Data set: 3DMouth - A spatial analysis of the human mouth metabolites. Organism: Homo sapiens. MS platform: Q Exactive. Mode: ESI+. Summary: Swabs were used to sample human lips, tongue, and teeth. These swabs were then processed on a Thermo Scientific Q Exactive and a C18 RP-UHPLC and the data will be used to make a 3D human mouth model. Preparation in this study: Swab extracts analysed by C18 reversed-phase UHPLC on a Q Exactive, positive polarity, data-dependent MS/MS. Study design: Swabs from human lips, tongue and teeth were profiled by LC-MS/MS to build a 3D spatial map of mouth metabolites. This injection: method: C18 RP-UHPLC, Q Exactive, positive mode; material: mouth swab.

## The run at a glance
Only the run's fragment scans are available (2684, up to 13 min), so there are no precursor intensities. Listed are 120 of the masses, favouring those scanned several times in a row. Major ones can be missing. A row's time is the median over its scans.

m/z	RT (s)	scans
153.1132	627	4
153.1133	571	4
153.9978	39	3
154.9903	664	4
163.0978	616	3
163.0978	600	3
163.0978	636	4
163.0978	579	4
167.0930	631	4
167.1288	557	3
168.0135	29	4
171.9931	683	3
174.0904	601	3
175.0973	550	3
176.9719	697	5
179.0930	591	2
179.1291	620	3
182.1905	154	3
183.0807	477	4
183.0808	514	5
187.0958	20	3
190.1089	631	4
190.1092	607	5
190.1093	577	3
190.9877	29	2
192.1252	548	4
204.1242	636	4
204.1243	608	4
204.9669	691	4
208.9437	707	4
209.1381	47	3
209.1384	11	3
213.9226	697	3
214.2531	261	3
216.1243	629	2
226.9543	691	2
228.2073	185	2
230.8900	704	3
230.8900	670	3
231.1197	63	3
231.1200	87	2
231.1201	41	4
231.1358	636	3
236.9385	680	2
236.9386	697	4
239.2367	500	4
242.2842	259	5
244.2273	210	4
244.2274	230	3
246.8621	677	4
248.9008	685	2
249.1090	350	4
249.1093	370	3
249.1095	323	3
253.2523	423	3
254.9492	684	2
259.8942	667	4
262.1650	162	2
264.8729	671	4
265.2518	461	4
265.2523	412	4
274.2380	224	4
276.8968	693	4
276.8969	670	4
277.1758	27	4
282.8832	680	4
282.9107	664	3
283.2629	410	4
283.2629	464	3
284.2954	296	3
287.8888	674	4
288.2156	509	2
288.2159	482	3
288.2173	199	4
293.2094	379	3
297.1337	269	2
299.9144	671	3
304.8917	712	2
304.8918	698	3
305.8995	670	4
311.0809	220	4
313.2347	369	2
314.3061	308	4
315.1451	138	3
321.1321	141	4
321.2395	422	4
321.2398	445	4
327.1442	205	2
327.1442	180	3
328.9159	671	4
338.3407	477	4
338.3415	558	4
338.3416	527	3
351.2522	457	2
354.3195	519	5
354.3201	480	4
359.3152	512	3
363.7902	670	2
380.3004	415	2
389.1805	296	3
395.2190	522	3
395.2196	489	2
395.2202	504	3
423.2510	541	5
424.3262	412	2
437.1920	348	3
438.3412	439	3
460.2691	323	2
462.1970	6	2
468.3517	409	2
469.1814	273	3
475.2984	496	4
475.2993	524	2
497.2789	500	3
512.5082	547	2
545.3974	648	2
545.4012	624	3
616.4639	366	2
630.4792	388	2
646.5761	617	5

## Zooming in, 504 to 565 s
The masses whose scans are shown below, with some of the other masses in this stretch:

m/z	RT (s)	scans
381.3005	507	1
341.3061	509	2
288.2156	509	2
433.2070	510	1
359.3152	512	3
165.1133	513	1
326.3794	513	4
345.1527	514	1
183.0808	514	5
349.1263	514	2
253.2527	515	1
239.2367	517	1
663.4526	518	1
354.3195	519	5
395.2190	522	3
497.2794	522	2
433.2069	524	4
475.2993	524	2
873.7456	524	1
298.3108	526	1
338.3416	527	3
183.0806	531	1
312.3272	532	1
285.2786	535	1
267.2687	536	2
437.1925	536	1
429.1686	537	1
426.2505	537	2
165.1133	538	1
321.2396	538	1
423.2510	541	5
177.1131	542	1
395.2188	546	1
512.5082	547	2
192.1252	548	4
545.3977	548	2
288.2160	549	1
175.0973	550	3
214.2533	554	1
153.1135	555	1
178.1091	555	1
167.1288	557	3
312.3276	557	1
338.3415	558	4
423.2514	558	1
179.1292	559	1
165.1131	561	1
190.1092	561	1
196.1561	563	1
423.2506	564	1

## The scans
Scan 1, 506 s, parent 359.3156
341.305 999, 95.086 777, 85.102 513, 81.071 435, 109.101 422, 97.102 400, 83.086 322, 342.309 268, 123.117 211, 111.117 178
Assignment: [M+H]+ of C21H42O4. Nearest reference: MG 18:0; the fit is partial. Branching and the place of the chain on the backbone are not determined. Class: monoacylglycerol.
Fragment ions:
  81.071: C6H9+
  83.086: C6H11+
  85.102: C6H13+
  95.086: C7H11+
  97.102: C7H13+
  109.101: C8H13+
  111.117: C8H15+
  123.117: C9H15+
  341.305: C21H41O3+

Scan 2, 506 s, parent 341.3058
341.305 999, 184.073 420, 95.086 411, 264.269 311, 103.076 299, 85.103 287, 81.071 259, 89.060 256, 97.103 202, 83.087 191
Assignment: Comes out with scan 1, and together they fit one molecule, C21H42O4, as [M+H]+ there and [M+H-H2O]+ here. Without that clue: By mass alone: 97.103 C7H13+, 89.060 C4H9O2+, 85.103 C6H13+, 83.087 C6H11+, 81.071 C6H9+. Formula: undetermined. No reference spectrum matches.

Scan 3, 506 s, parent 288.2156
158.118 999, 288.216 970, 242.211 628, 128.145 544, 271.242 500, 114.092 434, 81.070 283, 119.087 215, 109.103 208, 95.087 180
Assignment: Losses from the precursor: CH2O2 to 242.211. Ranked ion formulas (unconfirmed): C15H30NO4+ 0.66. The first would be C15H29NO4 as [M+H]+. Assuming C15H30NO4+: assigned ions: 242.211 C14H28NO2+, 158.118 C8H16NO2+, 128.145 C8H18N+, 119.087 C9H11+, 114.092 C6H12NO+, 109.103 C8H13+, 95.087 C7H11+, 81.070 C6H9+. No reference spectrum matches.

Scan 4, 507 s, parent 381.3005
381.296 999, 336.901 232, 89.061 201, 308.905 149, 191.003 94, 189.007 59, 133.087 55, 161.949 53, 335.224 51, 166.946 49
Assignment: Ion formula probably C21H42NaO4+. This scan alone may not settle the call.

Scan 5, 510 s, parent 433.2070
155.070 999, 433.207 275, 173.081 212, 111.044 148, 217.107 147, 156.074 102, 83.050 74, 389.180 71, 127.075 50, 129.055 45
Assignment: Tentatively 1,4,7,14,17,20-hexaoxacyclohexacosane-8,13,21,26-tetrone, O=C1CCCCC(=O)OCCOCCOC(=O)CCCCC(=O)OCCOCCO1 (C20H32O10, [M+H]+). Likely class: Carboxylic acids and derivatives.
Ranked candidates for C20H32O10 [M+H]+:
  1,4,7,14,17,20-hexaoxacyclohexacosane-8,13,21,26-tetrone, O=C1CCCCC(=O)OCCOCCOC(=O)CCCCC(=O)OCCOCCO1, p=0.67
  other, p=0.33
Fragment ions:
  83.050: C5H7O+
  111.044: C6H7O2+
  127.075: C7H11O2+
  129.055: C6H9O3+
  155.070: C8H11O3+
  173.081: C8H13O4+
  217.107: C10H17O5+
  389.180: C18H29O9+
  433.207: precursor

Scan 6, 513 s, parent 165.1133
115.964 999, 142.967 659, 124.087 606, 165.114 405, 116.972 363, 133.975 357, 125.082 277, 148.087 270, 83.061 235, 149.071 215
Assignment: Ion formula probably C8H13N4+. Some main peaks are unassigned, so the spectrum may be mixed.

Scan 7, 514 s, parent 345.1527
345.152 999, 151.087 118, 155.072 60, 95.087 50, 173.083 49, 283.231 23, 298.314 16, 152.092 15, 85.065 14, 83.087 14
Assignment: Composition C14H26NaO8+; not identified further. Likely class: Fatty Acyls. Another ion of the same compound would help confirm this.
Fragment ions:
  83.087: C6H11+
  85.065: C5H9O+
  95.087: C7H11+
  155.072: C8H11O3+
  173.083: C8H13O4+
  345.152: precursor

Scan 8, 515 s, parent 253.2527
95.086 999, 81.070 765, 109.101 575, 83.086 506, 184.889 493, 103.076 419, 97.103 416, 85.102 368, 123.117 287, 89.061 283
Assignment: Composition C17H33O+; not identified further. This scan alone may not settle the call.
Ranked candidates for C17H34O2 [M+H-H2O]+:
  5-hydroxyheptadecan-2-one, CCCCCCCCCCCCC(O)CCC(C)=O, p=0.17
  2-hydroxyheptadecan-4-one, CCCCCCCCCCCCCC(=O)CC(C)O, p=0.05
  other, p=0.78
Fragment ions:
  81.070: C6H9+
  83.086: C6H11+
  85.102: C6H13+
  95.086: C7H11+
  97.103: C7H13+
  109.101: C8H13+
  123.117: C9H15+

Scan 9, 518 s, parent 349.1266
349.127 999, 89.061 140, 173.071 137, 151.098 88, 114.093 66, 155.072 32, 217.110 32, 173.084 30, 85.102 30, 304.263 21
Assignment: By mass alone: 89.061 C4H9O2+, 85.102 C6H13+. Formula: undetermined. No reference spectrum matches.

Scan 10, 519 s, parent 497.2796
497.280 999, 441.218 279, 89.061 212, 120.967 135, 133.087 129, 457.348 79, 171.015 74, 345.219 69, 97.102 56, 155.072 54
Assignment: Composition C28H43NaO4P+; not identified further. Another ion of the same compound would help confirm this.

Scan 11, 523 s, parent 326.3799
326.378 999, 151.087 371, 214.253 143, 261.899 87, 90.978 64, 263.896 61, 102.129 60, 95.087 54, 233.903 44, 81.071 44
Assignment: Ion formula probably C22H48N+. This spectrum alone may not be enough to confirm it.

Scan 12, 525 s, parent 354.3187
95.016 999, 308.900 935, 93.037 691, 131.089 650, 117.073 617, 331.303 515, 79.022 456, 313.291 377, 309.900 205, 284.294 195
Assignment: Formula: undetermined. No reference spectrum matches.

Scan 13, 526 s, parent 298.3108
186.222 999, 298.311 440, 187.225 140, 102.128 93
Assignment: Likely formula C19H39NO ([M+H]+, ion C19H40NO+).
Fragment ions:
  102.128: C6H16N+
  186.222: C12H28N+
  298.311: precursor

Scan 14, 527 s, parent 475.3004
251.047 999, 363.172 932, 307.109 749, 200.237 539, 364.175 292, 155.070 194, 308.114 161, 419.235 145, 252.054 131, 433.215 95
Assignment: Ion formula probably C28H44O4P+.
Ranked candidates for C28H43O4P [M+H]+:
  bis(2,4-ditert-butylphenyl) hydrogen phosphate, CC(C)(C)c1ccc(OP(=O)(O)Oc2ccc(C(C)(C)C)cc2C(C)(C)C)c(C(C)(C)C)c1, p=0.41
  other, p=0.59
Fragment ions:
  251.047: C12H12O4P+
  307.109: C16H20O4P+
  363.172: C20H28O4P+
  419.235: C24H36O4P+

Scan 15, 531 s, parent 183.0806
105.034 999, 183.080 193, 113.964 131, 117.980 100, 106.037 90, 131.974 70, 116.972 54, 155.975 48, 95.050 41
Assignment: [M+H]+ of C13H10O, probably Benzophenone, O=C(c1ccccc1)c1ccccc1. Likely class: Benzene and substituted derivatives.
Ranked candidates for C13H10O [M+H]+:
  Benzophenone, O=C(c1ccccc1)c1ccccc1, p=0.78
  other, p=0.22
Fragment ions:
  95.050: C6H7O+
  105.034: C7H5O+ benzoyl
  183.080: precursor

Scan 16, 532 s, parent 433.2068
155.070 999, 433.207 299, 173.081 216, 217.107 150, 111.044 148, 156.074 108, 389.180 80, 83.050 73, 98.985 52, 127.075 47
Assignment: Tentatively 1,4,7,14,17,20-hexaoxacyclohexacosane-8,13,21,26-tetrone, O=C1CCCCC(=O)OCCOCCOC(=O)CCCCC(=O)OCCOCCO1 (C20H32O10, [M+H]+). Likely class: Carboxylic acids and derivatives.
Ranked candidates for C20H32O10 [M+H]+:
  1,4,7,14,17,20-hexaoxacyclohexacosane-8,13,21,26-tetrone, O=C1CCCCC(=O)OCCOCCOC(=O)CCCCC(=O)OCCOCCO1, p=0.67
  other, p=0.33
Fragment ions:
  83.050: C5H7O+
  111.044: C6H7O2+
  127.075: C7H11O2+
  155.070: C8H11O3+
  173.081: C8H13O4+
  217.107: C10H17O5+
  389.180: C18H29O9+
  433.207: precursor

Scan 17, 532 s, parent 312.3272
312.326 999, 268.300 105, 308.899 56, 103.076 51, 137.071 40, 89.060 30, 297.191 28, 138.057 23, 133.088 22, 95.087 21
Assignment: Likely formula C20H41NO ([M+H]+, ion C20H42NO+).

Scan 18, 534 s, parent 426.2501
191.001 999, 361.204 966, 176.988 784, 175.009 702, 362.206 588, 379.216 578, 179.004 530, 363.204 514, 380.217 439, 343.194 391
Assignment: Likely calcium adduct ion: CaC17H39N4O4Na+.

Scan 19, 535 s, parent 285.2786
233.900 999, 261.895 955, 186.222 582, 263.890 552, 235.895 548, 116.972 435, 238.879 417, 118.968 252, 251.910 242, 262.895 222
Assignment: Ion formula probably C18H37O2+. This scan alone may not settle the call. Some main peaks are unassigned, so the spectrum may be mixed.

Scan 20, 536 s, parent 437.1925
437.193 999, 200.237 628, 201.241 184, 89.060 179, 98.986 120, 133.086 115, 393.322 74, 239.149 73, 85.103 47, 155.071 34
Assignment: By mass alone: 89.060 C4H9O2+, 85.103 C6H13+. Formula: undetermined. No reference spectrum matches.

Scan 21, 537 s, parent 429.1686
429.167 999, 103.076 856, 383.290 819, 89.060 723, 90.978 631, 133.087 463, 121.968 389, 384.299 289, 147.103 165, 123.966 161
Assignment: By mass alone: 89.060 C4H9O2+. Formula: undetermined. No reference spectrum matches.

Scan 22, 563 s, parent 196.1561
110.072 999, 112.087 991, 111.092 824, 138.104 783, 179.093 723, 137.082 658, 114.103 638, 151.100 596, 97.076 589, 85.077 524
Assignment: Ion formula probably C9H18N5+.
Fragment ions:
  85.077: C4H9N2+
  97.076: C5H9N2+
  110.072: C5H8N3+
  111.092: C6H11N2+
  112.087: C5H10N3+
  114.103: C5H12N3+
  137.082: C6H9N4+
  138.104: C7H12N3+
  151.100: C7H11N4+

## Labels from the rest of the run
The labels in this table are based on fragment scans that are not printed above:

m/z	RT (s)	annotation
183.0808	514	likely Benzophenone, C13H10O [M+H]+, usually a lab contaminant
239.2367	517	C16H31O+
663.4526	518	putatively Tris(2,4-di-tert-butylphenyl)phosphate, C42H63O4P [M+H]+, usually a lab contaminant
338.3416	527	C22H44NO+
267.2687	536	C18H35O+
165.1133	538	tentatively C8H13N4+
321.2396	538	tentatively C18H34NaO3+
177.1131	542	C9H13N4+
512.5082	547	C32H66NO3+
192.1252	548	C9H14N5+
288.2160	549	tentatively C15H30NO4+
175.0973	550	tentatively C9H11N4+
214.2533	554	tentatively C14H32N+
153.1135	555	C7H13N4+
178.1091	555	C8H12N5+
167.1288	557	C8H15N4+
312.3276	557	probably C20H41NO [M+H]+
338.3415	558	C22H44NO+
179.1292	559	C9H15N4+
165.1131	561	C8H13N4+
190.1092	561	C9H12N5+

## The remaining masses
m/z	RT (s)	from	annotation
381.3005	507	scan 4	tentatively C21H42NaO4+
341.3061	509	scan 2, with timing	probably [M+H-H2O]+ of the molecule that gives 359.3152 (tentatively MG 18:0 or an isomer)
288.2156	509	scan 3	not assigned
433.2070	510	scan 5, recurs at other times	tentatively 1,4,7,14,17,20-hexaoxacyclohexacosane-8,13,21,26-tetrone, C20H32O10 [M+H]+, usually a lab contaminant (perhaps background, or a peak's tail)
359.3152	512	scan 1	tentatively MG 18:0 or an isomer, C21H42O4 [M+H]+
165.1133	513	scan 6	tentatively C8H13N4+ (the spectrum may be mixed)
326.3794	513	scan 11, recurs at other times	tentatively C22H48N+ (perhaps background, or a peak's tail)
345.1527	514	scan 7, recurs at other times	probably C14H26NaO8+ (perhaps background, or a peak's tail)
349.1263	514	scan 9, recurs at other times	not assigned (perhaps background, or a peak's tail)
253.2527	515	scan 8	probably C17H33O+
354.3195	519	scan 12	not assigned
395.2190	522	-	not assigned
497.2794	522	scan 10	probably C28H43NaO4P+
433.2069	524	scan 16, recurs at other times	tentatively 1,4,7,14,17,20-hexaoxacyclohexacosane-8,13,21,26-tetrone, C20H32O10 [M+H]+, usually a lab contaminant (perhaps background, or a peak's tail)
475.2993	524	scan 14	tentatively C28H44O4P+
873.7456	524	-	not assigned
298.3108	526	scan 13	probably C19H39NO [M+H]+
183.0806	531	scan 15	likely Benzophenone, C13H10O [M+H]+, usually a lab contaminant
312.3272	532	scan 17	probably C20H41NO [M+H]+
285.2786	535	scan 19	tentatively C18H37O2+ (the spectrum may be mixed)
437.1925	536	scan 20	not assigned
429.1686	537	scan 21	not assigned
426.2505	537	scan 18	probably a calcium adduct ion
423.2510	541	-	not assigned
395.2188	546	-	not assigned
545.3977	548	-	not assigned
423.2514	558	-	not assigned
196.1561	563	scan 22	tentatively C9H18N5+
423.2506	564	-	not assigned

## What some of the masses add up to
- At 512 s, 2 masses probably come from one molecule, tentatively MG 18:0 or an isomer (C21H42O4): 359.3152 [M+H]+ and 341.3061 [M+H-H2O]+.